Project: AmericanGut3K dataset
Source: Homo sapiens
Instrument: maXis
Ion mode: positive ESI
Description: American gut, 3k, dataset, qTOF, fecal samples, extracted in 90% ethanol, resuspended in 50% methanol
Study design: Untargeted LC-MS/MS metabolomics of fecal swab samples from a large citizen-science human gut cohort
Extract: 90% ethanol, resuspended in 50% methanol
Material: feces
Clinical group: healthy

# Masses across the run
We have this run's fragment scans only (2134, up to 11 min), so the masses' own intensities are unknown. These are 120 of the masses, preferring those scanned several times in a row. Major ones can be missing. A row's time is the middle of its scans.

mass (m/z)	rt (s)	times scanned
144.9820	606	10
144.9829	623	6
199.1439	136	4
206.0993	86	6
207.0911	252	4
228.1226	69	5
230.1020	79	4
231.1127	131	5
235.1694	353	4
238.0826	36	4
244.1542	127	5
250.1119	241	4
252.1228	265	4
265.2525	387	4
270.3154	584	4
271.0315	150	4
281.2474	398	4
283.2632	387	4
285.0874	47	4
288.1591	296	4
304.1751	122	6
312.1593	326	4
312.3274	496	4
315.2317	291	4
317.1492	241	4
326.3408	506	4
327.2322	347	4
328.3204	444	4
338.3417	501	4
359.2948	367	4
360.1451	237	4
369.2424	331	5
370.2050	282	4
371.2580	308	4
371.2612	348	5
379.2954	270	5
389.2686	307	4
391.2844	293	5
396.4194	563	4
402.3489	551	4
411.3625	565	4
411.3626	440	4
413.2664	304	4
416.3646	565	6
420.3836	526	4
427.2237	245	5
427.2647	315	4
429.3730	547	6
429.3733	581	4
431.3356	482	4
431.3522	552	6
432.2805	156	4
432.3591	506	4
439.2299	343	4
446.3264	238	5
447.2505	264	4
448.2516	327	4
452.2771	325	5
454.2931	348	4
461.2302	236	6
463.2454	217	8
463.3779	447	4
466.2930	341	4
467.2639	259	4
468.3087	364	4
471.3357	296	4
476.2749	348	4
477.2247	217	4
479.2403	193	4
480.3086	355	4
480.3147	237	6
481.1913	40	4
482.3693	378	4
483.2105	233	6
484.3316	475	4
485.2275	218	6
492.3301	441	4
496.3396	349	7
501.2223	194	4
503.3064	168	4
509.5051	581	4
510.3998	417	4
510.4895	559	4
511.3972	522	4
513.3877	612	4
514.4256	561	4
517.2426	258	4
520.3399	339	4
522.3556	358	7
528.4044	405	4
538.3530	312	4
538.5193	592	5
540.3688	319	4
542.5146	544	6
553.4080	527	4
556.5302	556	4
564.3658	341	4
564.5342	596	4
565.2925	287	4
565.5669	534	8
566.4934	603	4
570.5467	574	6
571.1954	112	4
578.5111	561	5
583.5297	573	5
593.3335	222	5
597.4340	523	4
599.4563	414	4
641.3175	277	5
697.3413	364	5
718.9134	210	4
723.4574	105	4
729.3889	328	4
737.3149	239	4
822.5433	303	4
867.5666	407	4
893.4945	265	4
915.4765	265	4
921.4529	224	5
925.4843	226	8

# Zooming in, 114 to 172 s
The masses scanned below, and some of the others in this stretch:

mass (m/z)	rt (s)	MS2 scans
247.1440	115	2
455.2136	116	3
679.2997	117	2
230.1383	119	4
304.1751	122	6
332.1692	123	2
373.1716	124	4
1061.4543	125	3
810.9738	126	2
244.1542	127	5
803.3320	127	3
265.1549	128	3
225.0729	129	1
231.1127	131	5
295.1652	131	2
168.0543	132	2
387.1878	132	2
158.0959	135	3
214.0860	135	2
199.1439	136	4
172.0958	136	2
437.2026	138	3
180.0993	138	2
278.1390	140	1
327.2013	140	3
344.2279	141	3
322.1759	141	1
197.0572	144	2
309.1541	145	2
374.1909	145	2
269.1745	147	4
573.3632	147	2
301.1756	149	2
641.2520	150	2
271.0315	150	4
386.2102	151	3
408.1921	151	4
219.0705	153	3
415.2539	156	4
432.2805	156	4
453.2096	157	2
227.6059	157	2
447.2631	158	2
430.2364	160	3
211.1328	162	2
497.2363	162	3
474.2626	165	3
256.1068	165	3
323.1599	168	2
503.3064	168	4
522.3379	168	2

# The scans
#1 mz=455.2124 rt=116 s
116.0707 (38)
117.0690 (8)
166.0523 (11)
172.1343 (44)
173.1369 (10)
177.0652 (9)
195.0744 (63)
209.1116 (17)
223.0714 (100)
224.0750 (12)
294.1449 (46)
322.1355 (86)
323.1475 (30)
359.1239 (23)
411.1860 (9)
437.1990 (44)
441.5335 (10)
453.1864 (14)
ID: Small ions: 117.0690 C9H9+, 116.0707 C5H10NO2+.

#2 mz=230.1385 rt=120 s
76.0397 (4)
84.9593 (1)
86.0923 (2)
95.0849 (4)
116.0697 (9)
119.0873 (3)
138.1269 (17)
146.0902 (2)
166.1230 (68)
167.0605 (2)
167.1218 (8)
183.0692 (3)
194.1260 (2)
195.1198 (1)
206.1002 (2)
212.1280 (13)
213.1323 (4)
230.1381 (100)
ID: Ion C11H20NO4+, likely [M+H]+ of C11H19NO4; structure open. (p = 0.95). Likely class: Carboxylic acids and derivatives.
Chance of each structure for C11H19NO4 [M+H]+: O=C(O)CNCC1(CC(=O)O)CCCCC1 (in silico): 0.13; CCCCCCC(=CC(=O)O)NCC(=O)O (in silico): 0.03; none of these: 0.84
Peak assignments: 76.0397 = C2H6NO2+; 95.0849 = C7H11+; 116.0697 = C5H10NO2+; 138.1269 = C9H16N+ (C2H4O4 lost); 166.1230 = C10H16NO+ (CH2O2 + H2O lost); 212.1280 = C11H18NO3+ (H2O lost); 230.1381 = precursor

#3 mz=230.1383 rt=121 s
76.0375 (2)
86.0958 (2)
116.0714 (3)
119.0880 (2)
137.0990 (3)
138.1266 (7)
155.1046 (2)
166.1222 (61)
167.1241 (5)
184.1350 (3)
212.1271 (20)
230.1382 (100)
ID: Ion C11H20NO4+, likely [M+H]+ of C11H19NO4; structure open. (p = 0.96). Likely class: Carboxylic acids and derivatives.
Chance of each structure for C11H19NO4 [M+H]+: O=C(O)CNCC1(CC(=O)O)CCCCC1 (in silico): 0.13; CCCCCCC(=CC(=O)O)NCC(=O)O (in silico): 0.03; none of these: 0.84
Peak assignments: 86.0958 = C5H12N+; 138.1266 = C9H16N+ (C2H4O4 lost); 166.1222 = C10H16NO+ (CH2O2 + H2O lost); 212.1271 = C11H18NO3+ (H2O lost); 230.1382 = precursor

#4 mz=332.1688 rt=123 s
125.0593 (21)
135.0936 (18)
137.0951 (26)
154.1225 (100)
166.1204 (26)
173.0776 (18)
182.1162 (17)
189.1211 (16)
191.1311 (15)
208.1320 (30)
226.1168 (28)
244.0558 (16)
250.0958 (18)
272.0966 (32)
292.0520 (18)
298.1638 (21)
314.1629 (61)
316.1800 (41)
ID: Small ions: 154.1225 C9H16NO+, 125.0593 C7H9O2+.

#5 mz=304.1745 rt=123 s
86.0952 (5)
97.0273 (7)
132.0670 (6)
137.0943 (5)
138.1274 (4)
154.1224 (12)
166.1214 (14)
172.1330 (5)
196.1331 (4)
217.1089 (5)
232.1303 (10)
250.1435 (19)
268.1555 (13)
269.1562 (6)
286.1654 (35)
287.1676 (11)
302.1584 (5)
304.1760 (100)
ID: Ion C14H26NO6+, likely [M+H]+ of C14H25NO6; structure open. (p = 0.94).
Chance of each structure for C14H25NO6 [M+H]+: O=C(O)CC1(CNCC2(O)OCC(O)C2O)CCCCC1 (in silico): 0.14; CC(C)CC1CC(=O)N(CC2(O)OCC(O)C(O)C2O)C1: 0.03; none of these: 0.83
Peak assignments: 97.0273 = C5H5O2+; 138.1274 = C9H16N+; 154.1224 = C9H16NO+; 166.1214 = C10H16NO+; 172.1330 = C9H18NO2+; 196.1331 = C11H18NO2+; 217.1089 = C13H15NO2+•; 250.1435 = C14H20NO3+ (3 H2O lost); 286.1654 = C14H24NO5+ (H2O lost); 304.1760 = precursor

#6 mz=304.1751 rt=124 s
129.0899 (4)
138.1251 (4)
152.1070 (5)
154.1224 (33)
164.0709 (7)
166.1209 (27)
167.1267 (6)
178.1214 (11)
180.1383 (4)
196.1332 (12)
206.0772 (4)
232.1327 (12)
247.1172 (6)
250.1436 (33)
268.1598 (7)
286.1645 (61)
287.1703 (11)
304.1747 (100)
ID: Ion C14H26NO6+, likely [M+H]+ of C14H25NO6; structure open. (p = 0.95).
Chance of each structure for C14H25NO6 [M+H]+: O=C(O)CC1(CNCC2(O)OCC(O)C2O)CCCCC1 (in silico): 0.14; CC(C)CC1CC(=O)N(CC2(O)OCC(O)C(O)C2O)C1: 0.03; none of these: 0.83
Peak assignments: 129.0899 = C7H13O2+; 152.1070 = C9H14NO+; 154.1224 = C9H16NO+; 164.0709 = C9H10NO2+; 178.1214 = C11H16NO+; 180.1383 = C11H18NO+; 196.1332 = C11H18NO2+; 232.1327 = C14H18NO2+; 247.1172 = C11H19O6+ (C3H7N lost); 250.1436 = C14H20NO3+ (3 H2O lost); 286.1645 = C14H24NO5+ (H2O lost); 304.1747 = precursor

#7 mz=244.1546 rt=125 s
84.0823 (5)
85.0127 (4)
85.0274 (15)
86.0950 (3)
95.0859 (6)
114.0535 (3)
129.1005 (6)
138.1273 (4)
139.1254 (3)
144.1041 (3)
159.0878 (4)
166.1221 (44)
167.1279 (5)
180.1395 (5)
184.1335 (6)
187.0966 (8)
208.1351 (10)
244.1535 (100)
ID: Composition C12H22NO4+; not identified further. (p = 0.96).
Peak assignments: 85.0274 = C4H5O2+; 95.0859 = C7H11+; 138.1273 = C9H16N+; 166.1221 = C10H16NO+ (C2H6O3 lost); 184.1335 = C10H18NO2+ (C2H4O2 lost); 187.0966 = C9H15O4+ (C3H7N lost); 244.1535 = precursor

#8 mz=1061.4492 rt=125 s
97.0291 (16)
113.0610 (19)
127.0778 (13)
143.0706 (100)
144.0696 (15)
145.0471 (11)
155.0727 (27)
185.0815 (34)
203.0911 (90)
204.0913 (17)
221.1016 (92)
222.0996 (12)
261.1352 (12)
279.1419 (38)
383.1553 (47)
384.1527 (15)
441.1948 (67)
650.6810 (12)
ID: Small ions: 143.0706 C7H11O3+.

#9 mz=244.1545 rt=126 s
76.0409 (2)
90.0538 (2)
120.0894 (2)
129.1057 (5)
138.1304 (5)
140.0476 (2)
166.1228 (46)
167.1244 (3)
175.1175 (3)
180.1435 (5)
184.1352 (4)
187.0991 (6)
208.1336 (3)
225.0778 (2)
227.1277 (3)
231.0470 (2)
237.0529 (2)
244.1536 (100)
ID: Composition C12H22NO4+; not identified further. (p = 0.99).
Peak assignments: 90.0538 = C3H8NO2+; 166.1228 = C10H16NO+ (C2H6O3 lost); 208.1336 = C12H18NO2+ (2 H2O lost); 227.1277 = C12H19O4+ (NH3 lost); 244.1536 = precursor

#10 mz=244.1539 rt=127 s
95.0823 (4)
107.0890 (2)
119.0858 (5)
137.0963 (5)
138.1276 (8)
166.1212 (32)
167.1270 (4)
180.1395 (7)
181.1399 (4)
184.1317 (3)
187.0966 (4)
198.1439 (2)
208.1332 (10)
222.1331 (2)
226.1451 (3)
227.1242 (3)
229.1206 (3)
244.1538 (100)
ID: Composition C12H22NO4+; not identified further.

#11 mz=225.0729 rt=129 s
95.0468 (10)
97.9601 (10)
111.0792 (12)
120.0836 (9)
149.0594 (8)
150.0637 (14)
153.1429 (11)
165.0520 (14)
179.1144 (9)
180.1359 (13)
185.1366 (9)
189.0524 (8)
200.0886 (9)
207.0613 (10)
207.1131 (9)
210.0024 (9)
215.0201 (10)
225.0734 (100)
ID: Ion formula probably C9H14NaO5+. This ion alone may not settle the call.

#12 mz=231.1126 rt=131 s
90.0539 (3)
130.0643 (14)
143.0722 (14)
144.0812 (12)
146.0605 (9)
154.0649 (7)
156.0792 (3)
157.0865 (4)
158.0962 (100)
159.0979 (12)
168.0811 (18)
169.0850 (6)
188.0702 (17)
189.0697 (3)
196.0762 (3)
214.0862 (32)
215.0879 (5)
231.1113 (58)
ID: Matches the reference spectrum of Tetrahydroharman-3-carboxylic acid. Formula C13H14N2O2, ion [M+H]+, structure c12c([nH]c3ccccc13)C(C)NC(C(=O)O)C2. Class: Alkaloids and derivatives > Harmala alkaloids.
Peak assignments: 130.0643 = C9H8N+ indolylmethyl (quinolinium); 143.0722 = C10H9N+•; 144.0812 = C10H10N+ (C3H5NO2 lost); 146.0605 = C9H8NO+ (C4H7NO lost); 154.0649 = C11H8N+ (C2H7NO2 lost); 158.0962 = C11H12N+ (C2H3NO2 lost); 168.0811 = C12H10N+ (CH5NO2 lost); 188.0702 = C11H10NO2+ (C2H5N lost); 196.0762 = C13H10NO+ (H2O + NH3 lost); 214.0862 = C13H12NO2+ (NH3 lost); 231.1113 = precursor

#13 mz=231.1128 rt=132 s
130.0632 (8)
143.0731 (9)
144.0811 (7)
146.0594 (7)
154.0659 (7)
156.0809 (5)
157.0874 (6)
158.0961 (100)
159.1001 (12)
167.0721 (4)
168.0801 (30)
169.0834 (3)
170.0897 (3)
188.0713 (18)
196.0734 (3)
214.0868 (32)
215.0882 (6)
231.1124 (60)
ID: Tetrahydroharman-3-carboxylic acid, C13H14N2O2, [M+H]+, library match (level 2). SMILES CC1NC(C(=O)O)Cc2c1[nH]c1ccccc21. Class: Alkaloids and derivatives > Harmala alkaloids.
Peak assignments: 144.0811 = C10H10N+ (C3H5NO2 lost); 146.0594 = C9H8NO+ (C4H7NO lost); 156.0809 = C11H10N+ (C2H5NO2 lost); 158.0961 = C11H12N+ (C2H3NO2 lost); 168.0801 = C12H10N+ (CH5NO2 lost); 214.0868 = C13H12NO2+ (NH3 lost); 231.1124 = precursor

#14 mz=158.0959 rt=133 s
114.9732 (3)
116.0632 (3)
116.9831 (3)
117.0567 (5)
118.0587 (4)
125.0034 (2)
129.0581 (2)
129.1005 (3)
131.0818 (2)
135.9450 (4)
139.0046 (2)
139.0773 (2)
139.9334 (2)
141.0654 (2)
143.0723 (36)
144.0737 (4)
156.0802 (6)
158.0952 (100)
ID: Ion C11H12N+, likely [M+H]+ of C11H11N; structure open. (p = 0.95).
Peak assignments: 117.0567 = C8H7N+•; 143.0723 = C10H9N+•; 158.0952 = precursor

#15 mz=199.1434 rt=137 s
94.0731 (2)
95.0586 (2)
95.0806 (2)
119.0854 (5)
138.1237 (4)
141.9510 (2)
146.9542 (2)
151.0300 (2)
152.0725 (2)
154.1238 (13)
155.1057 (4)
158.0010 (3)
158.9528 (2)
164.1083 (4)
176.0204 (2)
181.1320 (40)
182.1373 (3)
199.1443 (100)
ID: Ion formula probably C10H19N2O2+. This scan alone may not settle the call.

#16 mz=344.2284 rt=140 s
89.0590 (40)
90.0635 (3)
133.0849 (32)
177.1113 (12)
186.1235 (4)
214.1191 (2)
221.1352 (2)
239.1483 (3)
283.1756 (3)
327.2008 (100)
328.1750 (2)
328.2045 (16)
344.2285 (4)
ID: Best structure, with high confidence: heptaethylene glycol, OCCOCCOCCOCCOCCOCCOCCO (C14H30O8, [M+NH4]+). (p = 0.97). Likely class: Organooxygen compounds.
Chance of each structure for C14H30O8 [M+NH4]+: heptaethylene glycol, OCCOCCOCCOCCOCCOCCOCCO: 0.97; none of these: 0.03
Peak assignments: 89.0590 = C4H9O2+ (*CCOCCO); 133.0849 = C6H13O3+ (*CCOCCOCCO); 177.1113 = C8H17O4+ (*CCOCCOCCOCCO); 327.2008 = C14H31O8+ (NH3 lost); 344.2285 = precursor

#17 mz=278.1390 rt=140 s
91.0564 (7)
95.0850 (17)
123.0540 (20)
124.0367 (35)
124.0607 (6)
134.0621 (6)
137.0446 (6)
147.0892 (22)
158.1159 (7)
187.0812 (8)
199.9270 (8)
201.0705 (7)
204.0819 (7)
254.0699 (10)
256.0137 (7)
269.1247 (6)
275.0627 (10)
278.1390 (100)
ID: Ion formula probably C15H20NO4+. This scan alone may not settle the call.

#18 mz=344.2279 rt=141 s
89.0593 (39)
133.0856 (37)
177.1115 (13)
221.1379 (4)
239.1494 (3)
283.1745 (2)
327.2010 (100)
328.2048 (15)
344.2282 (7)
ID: Best structure, with high confidence: heptaethylene glycol, OCCOCCOCCOCCOCCOCCOCCO (C14H30O8, [M+NH4]+). (p = 0.97). Likely class: Organooxygen compounds.
Chance of each structure for C14H30O8 [M+NH4]+: heptaethylene glycol, OCCOCCOCCOCCOCCOCCOCCO: 0.97; none of these: 0.03
Peak assignments: 89.0593 = C4H9O2+ (*CCOCCO); 133.0856 = C6H13O3+ (*CCOCCOCCO); 177.1115 = C8H17O4+ (*CCOCCOCCOCCO); 327.2010 = C14H31O8+ (NH3 lost); 344.2282 = precursor

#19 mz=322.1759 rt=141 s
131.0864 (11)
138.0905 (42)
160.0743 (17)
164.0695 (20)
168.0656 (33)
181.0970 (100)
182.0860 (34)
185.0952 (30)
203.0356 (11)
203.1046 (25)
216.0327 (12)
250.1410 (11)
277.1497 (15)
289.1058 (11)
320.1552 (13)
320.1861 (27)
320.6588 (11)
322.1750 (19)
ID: Ion C16H24N3O4+, likely [M+H]+ of C16H23N3O4; structure open. (p = 0.80).
Peak assignments: 138.0905 = C8H12NO+; 160.0743 = C10H10NO+; 164.0695 = C9H10NO2+; 168.0656 = C8H10NO3+; 181.0970 = C9H13N2O2+; 185.0952 = C13H13O+; 203.1046 = C11H13N3O+•; 322.1750 = precursor

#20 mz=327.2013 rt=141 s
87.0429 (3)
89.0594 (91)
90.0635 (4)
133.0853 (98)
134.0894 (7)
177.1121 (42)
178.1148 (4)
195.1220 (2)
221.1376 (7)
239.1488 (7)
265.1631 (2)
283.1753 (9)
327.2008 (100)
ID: Appears at about the same time as scan 16, and together they fit one molecule, C14H30O8, as [M+NH4]+ there and [M+H]+ here. That would make the ion C14H31O8+.
Peak assignments: 89.0594 = C4H9O2+; 133.0853 = C6H13O3+; 177.1121 = C8H17O4+; 221.1376 = C10H21O5+; 239.1488 = C10H23O6+ (C4H8O2 lost); 283.1753 = C12H27O7+ (C2H4O lost); 327.2008 = precursor

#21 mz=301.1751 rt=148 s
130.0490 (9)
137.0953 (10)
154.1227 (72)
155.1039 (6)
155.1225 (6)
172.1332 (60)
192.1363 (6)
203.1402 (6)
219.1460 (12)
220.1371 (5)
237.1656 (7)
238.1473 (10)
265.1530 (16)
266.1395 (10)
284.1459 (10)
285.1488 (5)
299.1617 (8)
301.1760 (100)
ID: Neutral losses: 2 H2O to 265.1530, C5H7NO3 to 172.1332. Formula candidates: C14H25N2O5+, score 0.85. The first would be C14H24N2O5 as [M+H]+. Assuming C14H25N2O5+: fragments: 265.1530 C14H21N2O3+, 172.1332 C9H18NO2+, 154.1227 C9H16NO+, 137.0953 C9H13O+, 130.0490 C5H8NO3+.

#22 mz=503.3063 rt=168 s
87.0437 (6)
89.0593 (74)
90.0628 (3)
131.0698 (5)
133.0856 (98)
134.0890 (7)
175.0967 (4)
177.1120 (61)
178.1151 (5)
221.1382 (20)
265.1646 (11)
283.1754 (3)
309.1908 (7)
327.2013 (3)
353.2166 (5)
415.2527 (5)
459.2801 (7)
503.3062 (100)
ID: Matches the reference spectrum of undecaethylene glycol. Formula C22H46O12, ion [M+H]+, structure OCCOCCOCCOCCOCCOCCOCCOCCOCCOCCOCCO. Compound class: Organic oxygen compounds > Organooxygen compounds.
Peak assignments: 87.0437 = C4H7O2+; 89.0593 = C4H9O2+ (*CCOCCO); 131.0698 = C6H11O3+; 133.0856 = C6H13O3+ (*CCOCCOCCO); 175.0967 = C8H15O4+; 177.1120 = C8H17O4+ (*CCOCCOCCOCCO); 221.1382 = C10H21O5+ (*CCOCCOCCOCCOCCO); 265.1646 = C12H25O6+ (*CCOCCOCCOCCOCCOCCO); 283.1754 = C12H27O7+ (*OCCOCCOCCOCCOCCOCCO); 327.2013 = C14H31O8+ (*OCCOCCOCCOCCOCCOCCOCCO); 503.3062 = precursor

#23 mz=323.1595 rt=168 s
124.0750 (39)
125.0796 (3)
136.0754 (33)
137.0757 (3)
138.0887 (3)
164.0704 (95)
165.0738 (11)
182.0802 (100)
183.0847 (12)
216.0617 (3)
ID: Ion formula probably C16H23N2O5+. (p = 0.51).
Peak assignments: 124.0750 = C7H10NO+; 136.0754 = C8H10NO+; 164.0704 = C9H10NO2+; 182.0802 = C9H12NO3+

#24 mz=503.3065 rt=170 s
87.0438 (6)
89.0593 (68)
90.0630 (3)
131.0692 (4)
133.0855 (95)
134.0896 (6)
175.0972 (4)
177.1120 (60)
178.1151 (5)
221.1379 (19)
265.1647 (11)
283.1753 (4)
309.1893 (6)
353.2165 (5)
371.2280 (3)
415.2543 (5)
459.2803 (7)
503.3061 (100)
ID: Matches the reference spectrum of undecaethylene glycol. Formula C22H46O12, ion [M+H]+, structure OCCOCCOCCOCCOCCOCCOCCOCCOCCOCCOCCO. Belongs to Organooxygen compounds.
Peak assignments: 87.0438 = C4H7O2+; 89.0593 = C4H9O2+ (*CCOCCO); 131.0692 = C6H11O3+; 133.0855 = C6H13O3+ (*CCOCCOCCO); 177.1120 = C8H17O4+ (*CCOCCOCCOCCO); 221.1379 = C10H21O5+ (*CCOCCOCCOCCOCCO); 265.1647 = C12H25O6+ (*CCOCCOCCOCCOCCOCCO); 283.1753 = C12H27O7+ (*OCCOCCOCCOCCOCCOCCO); 459.2803 = C20H43O11+ (C2H4O lost); 503.3061 = precursor

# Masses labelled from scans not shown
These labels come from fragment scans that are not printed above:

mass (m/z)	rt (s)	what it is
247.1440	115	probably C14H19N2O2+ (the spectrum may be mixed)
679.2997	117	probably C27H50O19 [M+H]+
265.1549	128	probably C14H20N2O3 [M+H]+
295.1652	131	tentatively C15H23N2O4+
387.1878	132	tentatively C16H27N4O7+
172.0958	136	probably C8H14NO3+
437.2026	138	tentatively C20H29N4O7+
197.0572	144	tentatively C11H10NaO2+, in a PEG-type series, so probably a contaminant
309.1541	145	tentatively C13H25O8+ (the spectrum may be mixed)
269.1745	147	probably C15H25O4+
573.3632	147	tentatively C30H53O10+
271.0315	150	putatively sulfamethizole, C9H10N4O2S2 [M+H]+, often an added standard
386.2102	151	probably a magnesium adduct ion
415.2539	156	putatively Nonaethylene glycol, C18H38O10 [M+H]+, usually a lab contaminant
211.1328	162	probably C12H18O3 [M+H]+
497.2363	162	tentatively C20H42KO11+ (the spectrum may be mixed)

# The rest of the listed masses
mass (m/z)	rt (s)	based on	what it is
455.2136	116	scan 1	not assigned
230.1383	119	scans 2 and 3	probably C11H19NO4 [M+H]+
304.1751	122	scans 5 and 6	probably C14H25NO6 [M+H]+
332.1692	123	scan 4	not assigned
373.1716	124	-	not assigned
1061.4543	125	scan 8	not assigned
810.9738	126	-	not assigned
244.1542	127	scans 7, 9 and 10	C12H22NO4+
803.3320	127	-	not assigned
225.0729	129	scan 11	tentatively C9H14NaO5+
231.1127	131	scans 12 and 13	putatively Tetrahydroharman-3-carboxylic acid, C13H14N2O2 [M+H]+
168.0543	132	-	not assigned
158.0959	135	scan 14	probably C11H11N [M+H]+
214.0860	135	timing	probably [M+H-NH3]+ of the molecule that gives 231.1127 (putatively Tetrahydroharman-3-carboxylic acid)
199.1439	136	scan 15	tentatively C10H19N2O2+
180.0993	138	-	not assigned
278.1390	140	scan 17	tentatively C15H20NO4+
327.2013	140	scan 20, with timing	probably [M+H]+ of the molecule that gives 344.2279 (heptaethylene glycol), usually a lab contaminant
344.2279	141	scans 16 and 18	heptaethylene glycol, C14H30O8 [M+NH4]+, usually a lab contaminant
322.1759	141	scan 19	probably C16H23N3O4 [M+H]+
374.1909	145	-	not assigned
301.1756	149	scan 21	not assigned
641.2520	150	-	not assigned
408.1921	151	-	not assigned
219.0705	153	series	probably a PEG-type polymer or detergent, one of a series with steps of C2H4O
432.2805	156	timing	probably [M+NH4]+ of the molecule that gives 415.2539 (putatively Nonaethylene glycol), usually a lab contaminant
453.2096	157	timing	probably [M+K]+ of the molecule that gives 415.2539 (putatively Nonaethylene glycol), usually a lab contaminant
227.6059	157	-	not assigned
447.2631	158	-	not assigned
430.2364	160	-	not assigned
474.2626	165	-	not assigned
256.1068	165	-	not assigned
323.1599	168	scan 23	tentatively C16H23N2O5+
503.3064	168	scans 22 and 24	putatively undecaethylene glycol, C22H46O12 [M+H]+, usually a lab contaminant
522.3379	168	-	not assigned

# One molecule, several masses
- At 131 s, 2 masses probably come from one molecule, putatively Tetrahydroharman-3-carboxylic acid (C13H14N2O2): 231.1127 [M+H]+ and 214.0860 [M+H-NH3]+.
- At 141 s, 2 masses probably come from one molecule, heptaethylene glycol (C14H30O8), usually a lab contaminant: 344.2279 [M+NH4]+ and 327.2013 [M+H]+.
- At 156 s, 3 masses probably come from one molecule, putatively Nonaethylene glycol (C18H38O10), usually a lab contaminant: 415.2539 [M+H]+, 432.2805 [M+NH4]+ and 453.2096 [M+K]+.